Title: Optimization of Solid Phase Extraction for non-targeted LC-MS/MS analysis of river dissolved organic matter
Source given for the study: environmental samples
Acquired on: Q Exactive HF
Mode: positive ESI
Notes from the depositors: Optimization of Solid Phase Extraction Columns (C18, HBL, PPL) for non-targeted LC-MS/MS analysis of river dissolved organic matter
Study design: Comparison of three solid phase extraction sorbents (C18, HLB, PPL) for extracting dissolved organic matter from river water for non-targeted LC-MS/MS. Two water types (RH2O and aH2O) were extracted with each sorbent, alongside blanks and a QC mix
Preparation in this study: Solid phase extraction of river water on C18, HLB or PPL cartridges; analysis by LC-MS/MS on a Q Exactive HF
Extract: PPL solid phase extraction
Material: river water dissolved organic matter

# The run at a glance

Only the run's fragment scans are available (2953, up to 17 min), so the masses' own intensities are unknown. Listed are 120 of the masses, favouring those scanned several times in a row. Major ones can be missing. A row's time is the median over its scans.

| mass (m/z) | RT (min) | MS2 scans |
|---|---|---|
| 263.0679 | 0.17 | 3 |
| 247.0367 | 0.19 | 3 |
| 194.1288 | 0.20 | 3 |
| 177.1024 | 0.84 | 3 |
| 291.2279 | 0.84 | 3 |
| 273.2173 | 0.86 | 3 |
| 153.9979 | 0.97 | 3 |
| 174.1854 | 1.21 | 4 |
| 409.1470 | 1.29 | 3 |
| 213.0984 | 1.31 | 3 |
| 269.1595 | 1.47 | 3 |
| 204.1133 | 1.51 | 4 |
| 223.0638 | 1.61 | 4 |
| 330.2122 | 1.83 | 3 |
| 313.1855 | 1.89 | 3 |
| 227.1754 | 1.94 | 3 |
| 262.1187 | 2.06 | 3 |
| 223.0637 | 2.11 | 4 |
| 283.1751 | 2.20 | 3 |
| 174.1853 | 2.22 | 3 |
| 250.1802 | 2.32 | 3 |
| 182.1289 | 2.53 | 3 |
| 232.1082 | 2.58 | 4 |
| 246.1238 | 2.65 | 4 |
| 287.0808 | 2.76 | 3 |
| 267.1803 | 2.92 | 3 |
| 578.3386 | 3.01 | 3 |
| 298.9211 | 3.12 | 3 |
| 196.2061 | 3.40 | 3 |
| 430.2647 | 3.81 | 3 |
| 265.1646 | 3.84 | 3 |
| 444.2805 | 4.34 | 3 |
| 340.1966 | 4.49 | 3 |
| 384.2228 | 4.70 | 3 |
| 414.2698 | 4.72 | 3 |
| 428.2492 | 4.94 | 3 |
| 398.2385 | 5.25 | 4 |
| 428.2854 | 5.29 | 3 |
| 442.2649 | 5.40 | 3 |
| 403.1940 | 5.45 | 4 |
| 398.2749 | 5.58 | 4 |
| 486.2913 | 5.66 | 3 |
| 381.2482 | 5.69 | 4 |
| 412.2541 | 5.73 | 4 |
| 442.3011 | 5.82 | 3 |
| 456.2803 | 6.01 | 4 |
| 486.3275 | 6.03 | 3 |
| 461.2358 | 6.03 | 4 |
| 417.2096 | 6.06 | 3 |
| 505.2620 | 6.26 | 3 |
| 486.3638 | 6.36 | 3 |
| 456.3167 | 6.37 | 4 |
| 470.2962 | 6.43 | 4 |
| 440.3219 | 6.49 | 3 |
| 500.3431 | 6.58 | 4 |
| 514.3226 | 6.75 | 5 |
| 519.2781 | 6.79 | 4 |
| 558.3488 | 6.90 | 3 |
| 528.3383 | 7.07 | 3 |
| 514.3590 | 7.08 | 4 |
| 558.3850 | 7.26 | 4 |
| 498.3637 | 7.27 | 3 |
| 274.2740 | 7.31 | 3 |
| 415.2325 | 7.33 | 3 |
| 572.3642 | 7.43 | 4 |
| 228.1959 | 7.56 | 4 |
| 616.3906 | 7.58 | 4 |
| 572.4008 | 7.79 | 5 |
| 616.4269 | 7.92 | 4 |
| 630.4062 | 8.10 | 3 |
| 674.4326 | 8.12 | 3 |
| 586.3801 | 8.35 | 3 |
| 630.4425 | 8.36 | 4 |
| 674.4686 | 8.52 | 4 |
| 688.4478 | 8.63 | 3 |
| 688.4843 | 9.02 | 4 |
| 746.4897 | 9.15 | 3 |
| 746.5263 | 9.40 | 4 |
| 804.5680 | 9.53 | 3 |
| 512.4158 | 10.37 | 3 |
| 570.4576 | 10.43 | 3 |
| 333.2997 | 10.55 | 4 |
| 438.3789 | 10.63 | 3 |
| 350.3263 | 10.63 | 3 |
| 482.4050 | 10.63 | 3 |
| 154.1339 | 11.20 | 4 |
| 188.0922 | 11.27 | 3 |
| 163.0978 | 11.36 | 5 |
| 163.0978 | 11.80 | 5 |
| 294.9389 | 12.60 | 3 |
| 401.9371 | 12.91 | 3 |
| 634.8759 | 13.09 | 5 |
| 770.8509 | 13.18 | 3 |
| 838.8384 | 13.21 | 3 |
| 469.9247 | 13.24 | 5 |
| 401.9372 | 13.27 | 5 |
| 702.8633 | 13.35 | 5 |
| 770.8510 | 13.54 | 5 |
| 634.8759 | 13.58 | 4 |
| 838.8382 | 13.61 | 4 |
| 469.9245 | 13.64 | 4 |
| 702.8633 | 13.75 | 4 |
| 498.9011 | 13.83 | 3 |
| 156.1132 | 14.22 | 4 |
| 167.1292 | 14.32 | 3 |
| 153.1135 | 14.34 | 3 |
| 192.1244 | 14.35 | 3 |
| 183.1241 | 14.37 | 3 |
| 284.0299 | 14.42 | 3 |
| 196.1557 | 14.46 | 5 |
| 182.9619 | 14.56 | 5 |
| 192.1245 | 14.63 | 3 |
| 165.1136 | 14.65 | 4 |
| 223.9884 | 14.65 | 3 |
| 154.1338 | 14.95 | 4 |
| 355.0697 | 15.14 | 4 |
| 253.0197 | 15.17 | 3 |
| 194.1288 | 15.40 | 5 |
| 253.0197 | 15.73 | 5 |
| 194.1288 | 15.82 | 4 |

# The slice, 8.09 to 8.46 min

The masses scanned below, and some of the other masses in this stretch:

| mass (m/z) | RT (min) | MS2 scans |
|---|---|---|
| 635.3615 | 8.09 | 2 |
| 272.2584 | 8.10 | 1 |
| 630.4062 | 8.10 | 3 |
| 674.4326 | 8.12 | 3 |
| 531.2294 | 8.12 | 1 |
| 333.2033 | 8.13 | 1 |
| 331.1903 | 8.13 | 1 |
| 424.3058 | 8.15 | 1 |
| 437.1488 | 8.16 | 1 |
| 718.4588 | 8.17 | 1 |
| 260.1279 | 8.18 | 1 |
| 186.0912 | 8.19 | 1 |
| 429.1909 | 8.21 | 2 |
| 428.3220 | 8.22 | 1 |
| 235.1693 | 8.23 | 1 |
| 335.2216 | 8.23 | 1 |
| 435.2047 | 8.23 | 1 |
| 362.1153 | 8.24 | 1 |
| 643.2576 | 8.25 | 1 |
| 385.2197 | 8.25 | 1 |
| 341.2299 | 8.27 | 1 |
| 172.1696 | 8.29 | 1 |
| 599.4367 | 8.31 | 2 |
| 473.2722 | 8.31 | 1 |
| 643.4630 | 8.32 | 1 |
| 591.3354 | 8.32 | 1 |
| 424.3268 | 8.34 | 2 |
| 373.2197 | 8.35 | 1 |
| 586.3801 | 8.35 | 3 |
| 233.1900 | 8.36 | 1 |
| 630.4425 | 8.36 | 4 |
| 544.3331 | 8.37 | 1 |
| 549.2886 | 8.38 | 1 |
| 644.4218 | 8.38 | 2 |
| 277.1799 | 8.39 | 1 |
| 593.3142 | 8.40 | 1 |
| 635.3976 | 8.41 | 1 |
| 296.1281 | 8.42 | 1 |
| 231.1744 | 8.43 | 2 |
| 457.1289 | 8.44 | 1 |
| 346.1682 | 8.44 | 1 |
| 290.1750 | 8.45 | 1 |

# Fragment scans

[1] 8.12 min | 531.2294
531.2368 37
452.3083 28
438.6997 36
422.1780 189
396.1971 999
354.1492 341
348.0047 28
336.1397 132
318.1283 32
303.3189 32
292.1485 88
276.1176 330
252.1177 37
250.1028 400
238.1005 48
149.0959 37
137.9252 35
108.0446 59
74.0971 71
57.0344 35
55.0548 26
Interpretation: Ion formula probably C31H32FN2O5+. Estimated probability 0.58.
Peaks: 74.0971: C4H12N+; 108.0446: C6H6NO+; 250.1028: C17H13FN+; 354.1492: C24H20NO2+; 422.1780: C25H25FNO4+

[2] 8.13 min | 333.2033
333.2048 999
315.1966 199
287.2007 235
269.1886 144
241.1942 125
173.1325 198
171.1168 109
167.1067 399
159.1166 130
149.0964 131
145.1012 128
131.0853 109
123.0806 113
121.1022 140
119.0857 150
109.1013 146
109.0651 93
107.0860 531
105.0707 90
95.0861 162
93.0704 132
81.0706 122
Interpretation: Ion formula probably C18H30NaO4+. This spectrum alone may not be enough to confirm it. Estimated probability 0.64.
Peaks: 81.0706: C6H9+; 93.0704: C7H9+; 95.0861: C7H11+; 105.0707: C8H9+; 107.0860: C8H11+; 109.0651: C7H9O+; 109.1013: C8H13+; 119.0857: C9H11+; 121.1022: C9H13+; 123.0806: C8H11O+; 131.0853: C10H11+; 145.1012: C11H13+; 149.0964: C10H13O+; 159.1166: C12H15+; 167.1067: C10H15O2+; 171.1168: C13H15+; 173.1325: C13H17+; 269.1886: C17H26NaO+ (loss of CH2O2 + H2O); 333.2048: precursor

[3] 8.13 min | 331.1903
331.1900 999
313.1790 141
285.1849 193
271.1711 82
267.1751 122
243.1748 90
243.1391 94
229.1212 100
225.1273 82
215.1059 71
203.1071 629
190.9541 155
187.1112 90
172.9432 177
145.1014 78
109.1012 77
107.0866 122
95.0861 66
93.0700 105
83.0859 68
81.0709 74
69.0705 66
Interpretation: The ion is C20H27O4+. Estimated probability 0.99.
Peaks: 69.0705: C5H9+; 81.0709: C6H9+; 83.0859: C6H11+; 93.0700: C7H9+; 95.0861: C7H11+; 107.0866: C8H11+; 109.1012: C8H13+; 145.1014: C11H13+; 187.1112: C13H15O+; 203.1071: C13H15O2+; 225.1273: C16H17O+; 243.1391: C16H19O2+ (loss of C4H8O2); 243.1748: C17H23O+ (loss of C3H4O3); 267.1751: C19H23O+ (loss of CH2O2 + H2O); 285.1849: C19H25O2+ (loss of CH2O2); 331.1900: precursor

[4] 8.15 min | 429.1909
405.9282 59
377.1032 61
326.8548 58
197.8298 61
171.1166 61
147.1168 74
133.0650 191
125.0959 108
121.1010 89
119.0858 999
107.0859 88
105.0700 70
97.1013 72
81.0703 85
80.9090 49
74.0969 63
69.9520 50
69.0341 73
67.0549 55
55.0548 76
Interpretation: Ion formula probably C24H29O7+. A better scan would help confirm this. Estimated probability 0.72.
Peaks: 55.0548: C4H7+; 67.0549: C5H7+; 69.0341: C4H5O+; 81.0703: C6H9+; 97.1013: C7H13+; 105.0700: C8H9+; 107.0859: C8H11+; 119.0858: C9H11+; 121.1010: C9H13+; 125.0959: C8H13O+; 133.0650: C9H9O+; 147.1168: C11H15+; 171.1166: C13H15+

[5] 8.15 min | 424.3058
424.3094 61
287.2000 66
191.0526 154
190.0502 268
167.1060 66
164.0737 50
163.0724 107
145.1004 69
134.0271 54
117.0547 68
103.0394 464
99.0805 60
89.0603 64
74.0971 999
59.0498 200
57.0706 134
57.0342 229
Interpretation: Ion formula probably C24H42NO5+. Estimated probability 0.82.
Peaks: 57.0342: C3H5O+; 57.0706: C4H9+; 59.0498: C3H7O+; 74.0971: C4H12N+; 99.0805: C6H11O+; 103.0394: C4H7O3+; 117.0547: C5H9O3+; 167.1060: C10H15O2+; 190.0502: C10H8NO3+; 424.3094: precursor

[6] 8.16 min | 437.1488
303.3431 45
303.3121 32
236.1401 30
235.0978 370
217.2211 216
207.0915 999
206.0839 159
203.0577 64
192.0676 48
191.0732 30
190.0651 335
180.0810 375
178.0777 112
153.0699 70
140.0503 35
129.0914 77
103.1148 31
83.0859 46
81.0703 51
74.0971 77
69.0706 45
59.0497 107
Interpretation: [M+H]+ of C22H21ClN6O2. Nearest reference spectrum Losartan carboxylic acid, CCCCc1nc(Cl)c(C(=O)O)n1Cc1ccc(-c2ccccc2-c2nn[nH]n2)cc1; the fit is partial, so an isomer is as likely. Compound class: Benzenoids > Benzene and substituted derivatives.
Peaks: 140.0503: C10H6N+; 153.0699: C12H9+; 178.0777: C14H10+•; 180.0810: C13H10N+; 190.0651: C14H8N+; 203.0577: C8H12ClN2O2+; 206.0839: C14H10N2+•; 207.0915: C14H11N2+; 235.0978: C14H11N4+

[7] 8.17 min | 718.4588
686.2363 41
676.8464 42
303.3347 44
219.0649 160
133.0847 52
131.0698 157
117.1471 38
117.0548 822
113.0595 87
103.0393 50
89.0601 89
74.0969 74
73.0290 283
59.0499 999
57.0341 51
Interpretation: Ion formula probably C33H68NO15+. This spectrum alone may not be enough to confirm it. Estimated probability 0.55.
Peaks: 57.0341: C3H5O+; 59.0499: C3H7O+; 73.0290: C3H5O2+; 89.0601: C4H9O2+; 103.0393: C4H7O3+; 113.0595: C6H9O2+; 117.0548: C5H9O3+; 131.0698: C6H11O3+; 219.0649: C12H11O4+

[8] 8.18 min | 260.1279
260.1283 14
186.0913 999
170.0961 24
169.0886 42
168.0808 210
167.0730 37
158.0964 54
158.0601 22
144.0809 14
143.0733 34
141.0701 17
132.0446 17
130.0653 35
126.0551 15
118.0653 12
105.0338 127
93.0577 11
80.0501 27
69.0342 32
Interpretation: Ion C15H18NO3+, likely [M+H]+ of C15H17NO3; structure open. Estimated probability 0.75.
Peaks: 105.0338: C7H5O+; 158.0964: C11H12N+; 168.0808: C12H10N+ (loss of C3H8O3); 186.0913: C12H12NO+ (loss of C3H6O2); 260.1283: precursor

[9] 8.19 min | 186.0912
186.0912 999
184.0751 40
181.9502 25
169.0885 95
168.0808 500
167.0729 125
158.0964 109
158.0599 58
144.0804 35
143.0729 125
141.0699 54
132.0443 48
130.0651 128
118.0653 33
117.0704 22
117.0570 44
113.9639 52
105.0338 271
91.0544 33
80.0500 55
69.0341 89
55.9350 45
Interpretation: The ion is C12H12NO+. Estimated probability 0.99.
Peaks: 69.0341: C4H5O+; 80.0500: C5H6N+; 91.0544: C7H7+ (loss of C5H5NO); 105.0338: C7H5O+ (loss of C5H7N); 117.0704: C9H9+ (loss of C3H3NO); 118.0653: C8H8N+ (loss of C4H4O); 130.0651: C9H8N+ (loss of C3H4O); 132.0443: C8H6NO+ (loss of C4H6); 141.0699: C11H9+ (loss of CH3NO); 143.0729: C10H9N+•; 144.0804: C10H10N+ (loss of C2H2O); 158.0599: C10H8NO+ (loss of C2H4); 158.0964: C11H12N+ (loss of CO); 167.0729: C12H9N+•; 168.0808: C12H10N+ (loss of H2O); 169.0885: C12H11N+•; 186.0912: precursor

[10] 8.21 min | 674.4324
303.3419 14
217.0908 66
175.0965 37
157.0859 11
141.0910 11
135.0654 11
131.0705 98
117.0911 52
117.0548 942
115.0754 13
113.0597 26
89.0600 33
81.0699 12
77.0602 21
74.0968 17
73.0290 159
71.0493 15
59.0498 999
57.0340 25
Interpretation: Ion formula probably C31H64NO14+. Estimated probability 0.66.
Peaks: 59.0498: C3H7O+; 73.0290: C3H5O2+; 117.0548: C5H9O3+; 117.0911: C6H13O2+; 131.0705: C6H11O3+

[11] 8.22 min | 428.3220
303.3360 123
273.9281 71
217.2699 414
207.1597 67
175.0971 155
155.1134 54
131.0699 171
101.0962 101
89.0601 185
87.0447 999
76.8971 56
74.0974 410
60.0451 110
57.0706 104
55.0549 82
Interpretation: Fragments with one fitting formula: 101.0962 C6H13O+, 89.0601 C4H9O2+. No formula scored well. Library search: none.

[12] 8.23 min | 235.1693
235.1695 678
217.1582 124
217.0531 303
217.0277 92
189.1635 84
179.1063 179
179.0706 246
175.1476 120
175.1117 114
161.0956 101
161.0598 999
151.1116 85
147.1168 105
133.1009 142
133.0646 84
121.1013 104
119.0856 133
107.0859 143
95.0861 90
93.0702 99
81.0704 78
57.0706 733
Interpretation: The ion is C15H23O2+. Estimated probability 1.00.
Peaks: 57.0706: C4H9+; 81.0704: C6H9+; 93.0702: C7H9+; 95.0861: C7H11+; 107.0859: C8H11+; 119.0856: C9H11+; 121.1013: C9H13+; 133.0646: C9H9O+; 133.1009: C10H13+; 147.1168: C11H15+ (loss of C4H8O2); 151.1116: C10H15O+ (loss of C5H8O); 161.0956: C11H13O+ (loss of C4H10O); 175.1117: C12H15O+ (loss of C3H8O); 175.1476: C13H19+ (loss of C2H4O2); 179.1063: C11H15O2+ (loss of C4H8); 189.1635: C14H21+ (loss of CH2O2); 217.1582: C15H21O+ (loss of H2O); 235.1695: precursor

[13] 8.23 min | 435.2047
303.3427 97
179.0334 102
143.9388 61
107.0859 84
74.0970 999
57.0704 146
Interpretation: Fragments with one fitting formula: 107.0859 C8H11+, 57.0704 C4H9+. No formula scored well. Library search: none.

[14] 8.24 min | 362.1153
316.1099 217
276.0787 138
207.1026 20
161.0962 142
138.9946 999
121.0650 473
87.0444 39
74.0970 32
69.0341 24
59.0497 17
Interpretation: C19H20ClNO4, seen as [M+H]+. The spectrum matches bezafibrate, CC(C)(Oc1ccc(CCNC(=O)c2ccc(Cl)cc2)cc1)C(=O)O (MSI level 2). No standard was run, so an isomer is possible. (Benzenoids / Benzene and substituted derivatives).
Peaks: 87.0444: C4H7O2+ from *C(C)(C)C(=O)O; 121.0650: C8H9O+; 138.9946: C7H4ClO+ from *C(=O)c1ccc(Cl)cc1; 161.0962: C11H13O+; 207.1026: C12H15O3+ from *CCc1ccc(OC(C)(C)C(=O)O)cc1; 276.0787: C15H15ClNO2+ from *Oc1ccc(CCNC(=O)c2ccc(Cl)cc2)cc1; 316.1099: C18H19ClNO2+ (loss of CH2O2)

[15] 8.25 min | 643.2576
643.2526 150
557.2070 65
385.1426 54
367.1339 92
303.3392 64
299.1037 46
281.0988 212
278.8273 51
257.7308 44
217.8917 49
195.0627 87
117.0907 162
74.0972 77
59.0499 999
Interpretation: Likely CC(O)CC(=O)OC(C)CC(=O)OC(C)CC(=O)OC(C)CC(=O)OC(C)CC(=O)OC(C)CC(=O)OC(C)CC(=O)O (C28H44O15, [M+Na]+). Estimated probability 0.71. Likely class: Carboxylic acids and derivatives. Another ion of the same compound would help confirm this.
Peaks: 59.0499: C3H7O+; 117.0907: C6H13O2+; 195.0627: C8H12NaO4+; 643.2526: precursor

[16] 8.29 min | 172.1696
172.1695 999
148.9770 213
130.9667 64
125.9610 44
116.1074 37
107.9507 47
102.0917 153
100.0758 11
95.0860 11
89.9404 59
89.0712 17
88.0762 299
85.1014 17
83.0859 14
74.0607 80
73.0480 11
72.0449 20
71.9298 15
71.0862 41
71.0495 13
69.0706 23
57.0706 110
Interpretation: Ion C10H22NO+, likely [M+H]+ of C10H21NO; structure open. Estimated probability 0.99.
Structure candidates for C10H21NO [M+H]+, most likely first: Decanamide, CCCCCCCCCC(N)=O: 42%; none of these: 58%
Peaks: 57.0706: C4H9+; 69.0706: C5H9+; 71.0495: C4H7O+; 71.0862: C5H11+; 72.0449: C3H6NO+; 74.0607: C3H8NO+ (loss of C7H14); 83.0859: C6H11+ (loss of C4H11NO); 85.1014: C6H13+ (loss of C4H9NO); 88.0762: C4H10NO+ (loss of C6H12); 102.0917: C5H12NO+ (loss of C5H10); 116.1074: C6H14NO+ (loss of C4H8); 172.1695: precursor

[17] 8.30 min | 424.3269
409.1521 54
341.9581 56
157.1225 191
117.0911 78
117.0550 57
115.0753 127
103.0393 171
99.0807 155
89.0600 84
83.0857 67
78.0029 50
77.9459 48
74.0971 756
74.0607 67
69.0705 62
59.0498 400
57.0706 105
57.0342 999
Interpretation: Ion formula probably C21H46NO7+. Estimated probability 0.66.
Peaks: 57.0342: C3H5O+; 57.0706: C4H9+; 59.0498: C3H7O+; 69.0705: C5H9+; 83.0857: C6H11+; 89.0600: C4H9O2+; 99.0807: C6H11O+; 103.0393: C4H7O3+; 115.0753: C6H11O2+; 117.0550: C5H9O3+; 117.0911: C6H13O2+; 157.1225: C9H17O2+

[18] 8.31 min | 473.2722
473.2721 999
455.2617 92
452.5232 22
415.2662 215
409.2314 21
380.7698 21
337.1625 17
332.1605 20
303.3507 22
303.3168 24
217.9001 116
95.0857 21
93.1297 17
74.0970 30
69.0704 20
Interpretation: Ion C22H42NaO9+, likely [M+Na]+ of C22H42O9; structure open. Another ion of the same compound would help confirm this. Estimated probability 0.74.
Peaks: 69.0704: C5H9+; 95.0857: C7H11+; 415.2662: C20H40NaO7+ (loss of C2H2O2); 455.2617: C22H40NaO8+ (loss of H2O); 473.2721: precursor

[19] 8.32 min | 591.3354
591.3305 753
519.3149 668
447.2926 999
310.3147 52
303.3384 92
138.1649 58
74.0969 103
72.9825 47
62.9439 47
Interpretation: Fragments with one fitting formula: 74.0969 C4H12N+. No formula scored well. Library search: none.

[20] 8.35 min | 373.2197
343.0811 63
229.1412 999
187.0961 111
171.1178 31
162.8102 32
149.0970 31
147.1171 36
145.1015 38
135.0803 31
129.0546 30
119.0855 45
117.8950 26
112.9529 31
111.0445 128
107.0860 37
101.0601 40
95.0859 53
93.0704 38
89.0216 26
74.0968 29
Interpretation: Ion C17H34NaO7+, likely [M+Na]+ of C17H34O7; structure open. Another ion of the same compound would help confirm this. Estimated probability 0.77.
Peaks: 95.0859: C7H11+; 101.0601: C5H9O2+; 111.0445: C6H7O2+; 119.0855: C9H11+; 187.0961: C9H15O4+; 229.1412: C10H22NaO4+

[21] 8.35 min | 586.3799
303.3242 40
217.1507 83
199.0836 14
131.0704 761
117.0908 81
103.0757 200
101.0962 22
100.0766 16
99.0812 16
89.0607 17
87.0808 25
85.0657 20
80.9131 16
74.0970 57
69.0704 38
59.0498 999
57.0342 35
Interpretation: Ion C27H56NO12+, likely [M+NH4]+ of C27H52O12; structure open. Estimated probability 0.94.
Peaks: 59.0498: C3H7O+; 103.0757: C5H11O2+; 117.0908: C6H13O2+; 131.0704: C6H11O3+

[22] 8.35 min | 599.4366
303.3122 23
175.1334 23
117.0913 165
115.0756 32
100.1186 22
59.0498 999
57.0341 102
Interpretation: Putatively PPG (10) (C30H62O11, [M+H]+): O(CC(C)OCC(C)OCC(C)O)C(C)COC(C)COC(C)COC(C)COC(C)COC(C)COC(C)CO. (Organooxygen compounds).
Peaks: 57.0341: C3H5O+; 59.0498: C3H7O+; 115.0756: C6H11O2+; 117.0913: C6H13O2+; 175.1334: C9H19O3+

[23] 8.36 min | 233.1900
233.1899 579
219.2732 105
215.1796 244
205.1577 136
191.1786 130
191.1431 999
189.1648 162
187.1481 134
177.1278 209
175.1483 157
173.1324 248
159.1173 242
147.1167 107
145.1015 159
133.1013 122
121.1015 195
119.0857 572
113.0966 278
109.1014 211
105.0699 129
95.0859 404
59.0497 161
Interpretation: The ion is C16H25O+. Estimated probability 1.00.
Peaks: 59.0497: C3H7O+; 95.0859: C7H11+; 105.0699: C8H9+; 109.1014: C8H13+; 113.0966: C7H13O+; 119.0857: C9H11+; 121.1015: C9H13+; 133.1013: C10H13+; 145.1015: C11H13+ (loss of C5H12O); 147.1167: C11H15+ (loss of C5H10O); 159.1173: C12H15+ (loss of C4H10O); 173.1324: C13H17+ (loss of C3H8O); 175.1483: C13H19+ (loss of C3H6O); 177.1278: C12H17O+ (loss of C4H8); 187.1481: C14H19+ (loss of C2H6O); 189.1648: C14H21+ (loss of C2H4O); 191.1431: C13H19O+ (loss of C3H6); 215.1796: C16H23+ (loss of H2O); 233.1899: precursor

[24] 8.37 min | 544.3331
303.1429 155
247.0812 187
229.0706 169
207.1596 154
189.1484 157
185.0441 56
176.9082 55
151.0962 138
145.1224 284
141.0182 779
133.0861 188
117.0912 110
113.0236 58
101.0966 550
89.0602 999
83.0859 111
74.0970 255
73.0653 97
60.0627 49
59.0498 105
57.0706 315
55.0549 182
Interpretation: Fragments with one fitting formula: 145.1224 C8H17O2+, 141.0182 C6H5O4+, 133.0861 C6H13O3+, 117.0912 C6H13O2+, 113.0236 C5H5O3+, 101.0966 C6H13O+, 89.0602 C4H9O2+, 83.0859 C6H11+, 74.0970 C4H12N+, 73.0653 C4H9O+. No formula scored well. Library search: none.

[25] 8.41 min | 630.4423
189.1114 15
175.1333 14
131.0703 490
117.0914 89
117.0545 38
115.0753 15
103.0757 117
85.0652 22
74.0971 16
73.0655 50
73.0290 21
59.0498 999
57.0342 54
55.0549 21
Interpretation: Ion C30H64NO12+, likely [M+NH4]+ of C30H60O12; structure open. Estimated probability 0.94.
Structure candidates for C30H60O12 [M+NH4]+, most likely first: CC(O)COC(C)COC(C)COC(C)COC(C)COC(C)COC(C)COC(C)COC(C)COC(C)C(=O)O (in silico): 11%; CC(O)COC(C)COC(C)COC(C)COC(C)COC(C)COC(C)COC(C)COC(C)COCCC(=O)O: 4%; none of these: 85%
Peaks: 57.0342: C3H5O+; 59.0498: C3H7O+; 73.0655: C4H9O+; 103.0757: C5H11O2+; 117.0914: C6H13O2+; 131.0703: C6H11O3+

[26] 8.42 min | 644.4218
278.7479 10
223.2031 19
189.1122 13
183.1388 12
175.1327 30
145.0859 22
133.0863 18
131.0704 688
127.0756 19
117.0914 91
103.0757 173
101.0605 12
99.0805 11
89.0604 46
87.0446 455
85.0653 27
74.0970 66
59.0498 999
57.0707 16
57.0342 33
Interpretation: Ion C30H62NO13+, likely [M+NH4]+ of C30H58O13; structure open. Estimated probability 0.88.
Peaks: 59.0498: C3H7O+; 87.0446: C4H7O2+; 89.0604: C4H9O2+; 103.0757: C5H11O2+; 117.0914: C6H13O2+; 131.0704: C6H11O3+

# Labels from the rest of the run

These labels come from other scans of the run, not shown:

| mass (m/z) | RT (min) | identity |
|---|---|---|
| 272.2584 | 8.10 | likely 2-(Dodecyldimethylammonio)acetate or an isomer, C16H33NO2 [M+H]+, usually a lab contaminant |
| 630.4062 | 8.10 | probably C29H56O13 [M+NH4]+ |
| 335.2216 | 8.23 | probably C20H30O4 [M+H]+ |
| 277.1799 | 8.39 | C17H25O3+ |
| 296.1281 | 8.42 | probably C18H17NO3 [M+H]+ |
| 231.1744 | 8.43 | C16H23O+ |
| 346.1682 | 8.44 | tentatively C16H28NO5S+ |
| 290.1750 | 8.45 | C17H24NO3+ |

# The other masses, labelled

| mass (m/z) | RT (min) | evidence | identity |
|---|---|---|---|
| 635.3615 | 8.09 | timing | probably [M+Na]+ of the molecule that gives 630.4062 (C29H56O13) |
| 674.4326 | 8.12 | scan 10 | tentatively C31H64NO14+ |
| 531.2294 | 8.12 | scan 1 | tentatively C31H32FN2O5+ |
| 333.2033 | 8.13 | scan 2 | tentatively C18H30NaO4+ |
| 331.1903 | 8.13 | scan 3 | C20H27O4+ |
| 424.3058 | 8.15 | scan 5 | tentatively C24H42NO5+ |
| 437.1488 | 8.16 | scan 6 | tentatively Losartan carboxylic acid or an isomer, C22H21ClN6O2 [M+H]+ |
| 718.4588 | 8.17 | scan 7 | tentatively C33H68NO15+ |
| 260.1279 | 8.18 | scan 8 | probably C15H17NO3 [M+H]+ |
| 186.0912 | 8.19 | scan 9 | C12H12NO+ |
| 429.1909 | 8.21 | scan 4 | tentatively C24H29O7+ |
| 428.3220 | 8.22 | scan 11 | unknown |
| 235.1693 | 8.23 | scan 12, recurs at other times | C15H23O2+ (perhaps background, or a peak's tail) |
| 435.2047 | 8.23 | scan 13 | unknown |
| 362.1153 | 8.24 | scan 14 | putatively bezafibrate, C19H20ClNO4 [M+H]+ |
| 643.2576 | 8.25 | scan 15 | likely CC(O)CC(=O)OC(C)CC(=O)OC(C)CC(=O)OC(C)CC(=O)OC(C)CC(=O)OC(C)CC(=O)OC(C)CC(=O)O, C28H44O15 [M+Na]+, usually a lab contaminant |
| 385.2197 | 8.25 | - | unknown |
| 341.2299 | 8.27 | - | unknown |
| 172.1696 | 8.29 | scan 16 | probably C10H21NO [M+H]+ |
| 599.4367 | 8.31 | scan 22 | putatively PPG (10), C30H62O11 [M+H]+, usually a lab contaminant |
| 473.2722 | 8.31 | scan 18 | probably C22H42O9 [M+Na]+ |
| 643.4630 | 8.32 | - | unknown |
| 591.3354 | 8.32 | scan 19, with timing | probably [M+Na]+ of the molecule that gives 586.3801 (C27H52O12) |
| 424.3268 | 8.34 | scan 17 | tentatively C21H46NO7+ |
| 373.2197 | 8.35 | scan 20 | probably C17H34O7 [M+Na]+ |
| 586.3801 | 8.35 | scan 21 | probably C27H52O12 [M+NH4]+ |
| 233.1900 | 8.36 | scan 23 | C16H25O+ |
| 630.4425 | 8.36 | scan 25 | probably C30H60O12 [M+NH4]+ |
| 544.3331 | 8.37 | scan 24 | unknown |
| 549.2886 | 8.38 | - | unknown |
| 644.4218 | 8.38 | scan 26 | probably C30H58O13 [M+NH4]+ |
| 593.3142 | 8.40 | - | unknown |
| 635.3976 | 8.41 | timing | probably [M+Na]+ of the molecule that gives 630.4425 (C30H60O12) |
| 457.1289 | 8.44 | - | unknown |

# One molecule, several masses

- At 8.10 min, 2 masses probably come from one molecule, C29H56O13: 630.4062 [M+NH4]+ and 635.3615 [M+Na]+.
- At 8.35 min, 2 masses probably come from one molecule, C27H52O12: 586.3801 [M+NH4]+ and 591.3354 [M+Na]+.
- At 8.36 min, 2 masses probably come from one molecule, C30H60O12: 630.4425 [M+NH4]+ and 635.3976 [M+Na]+.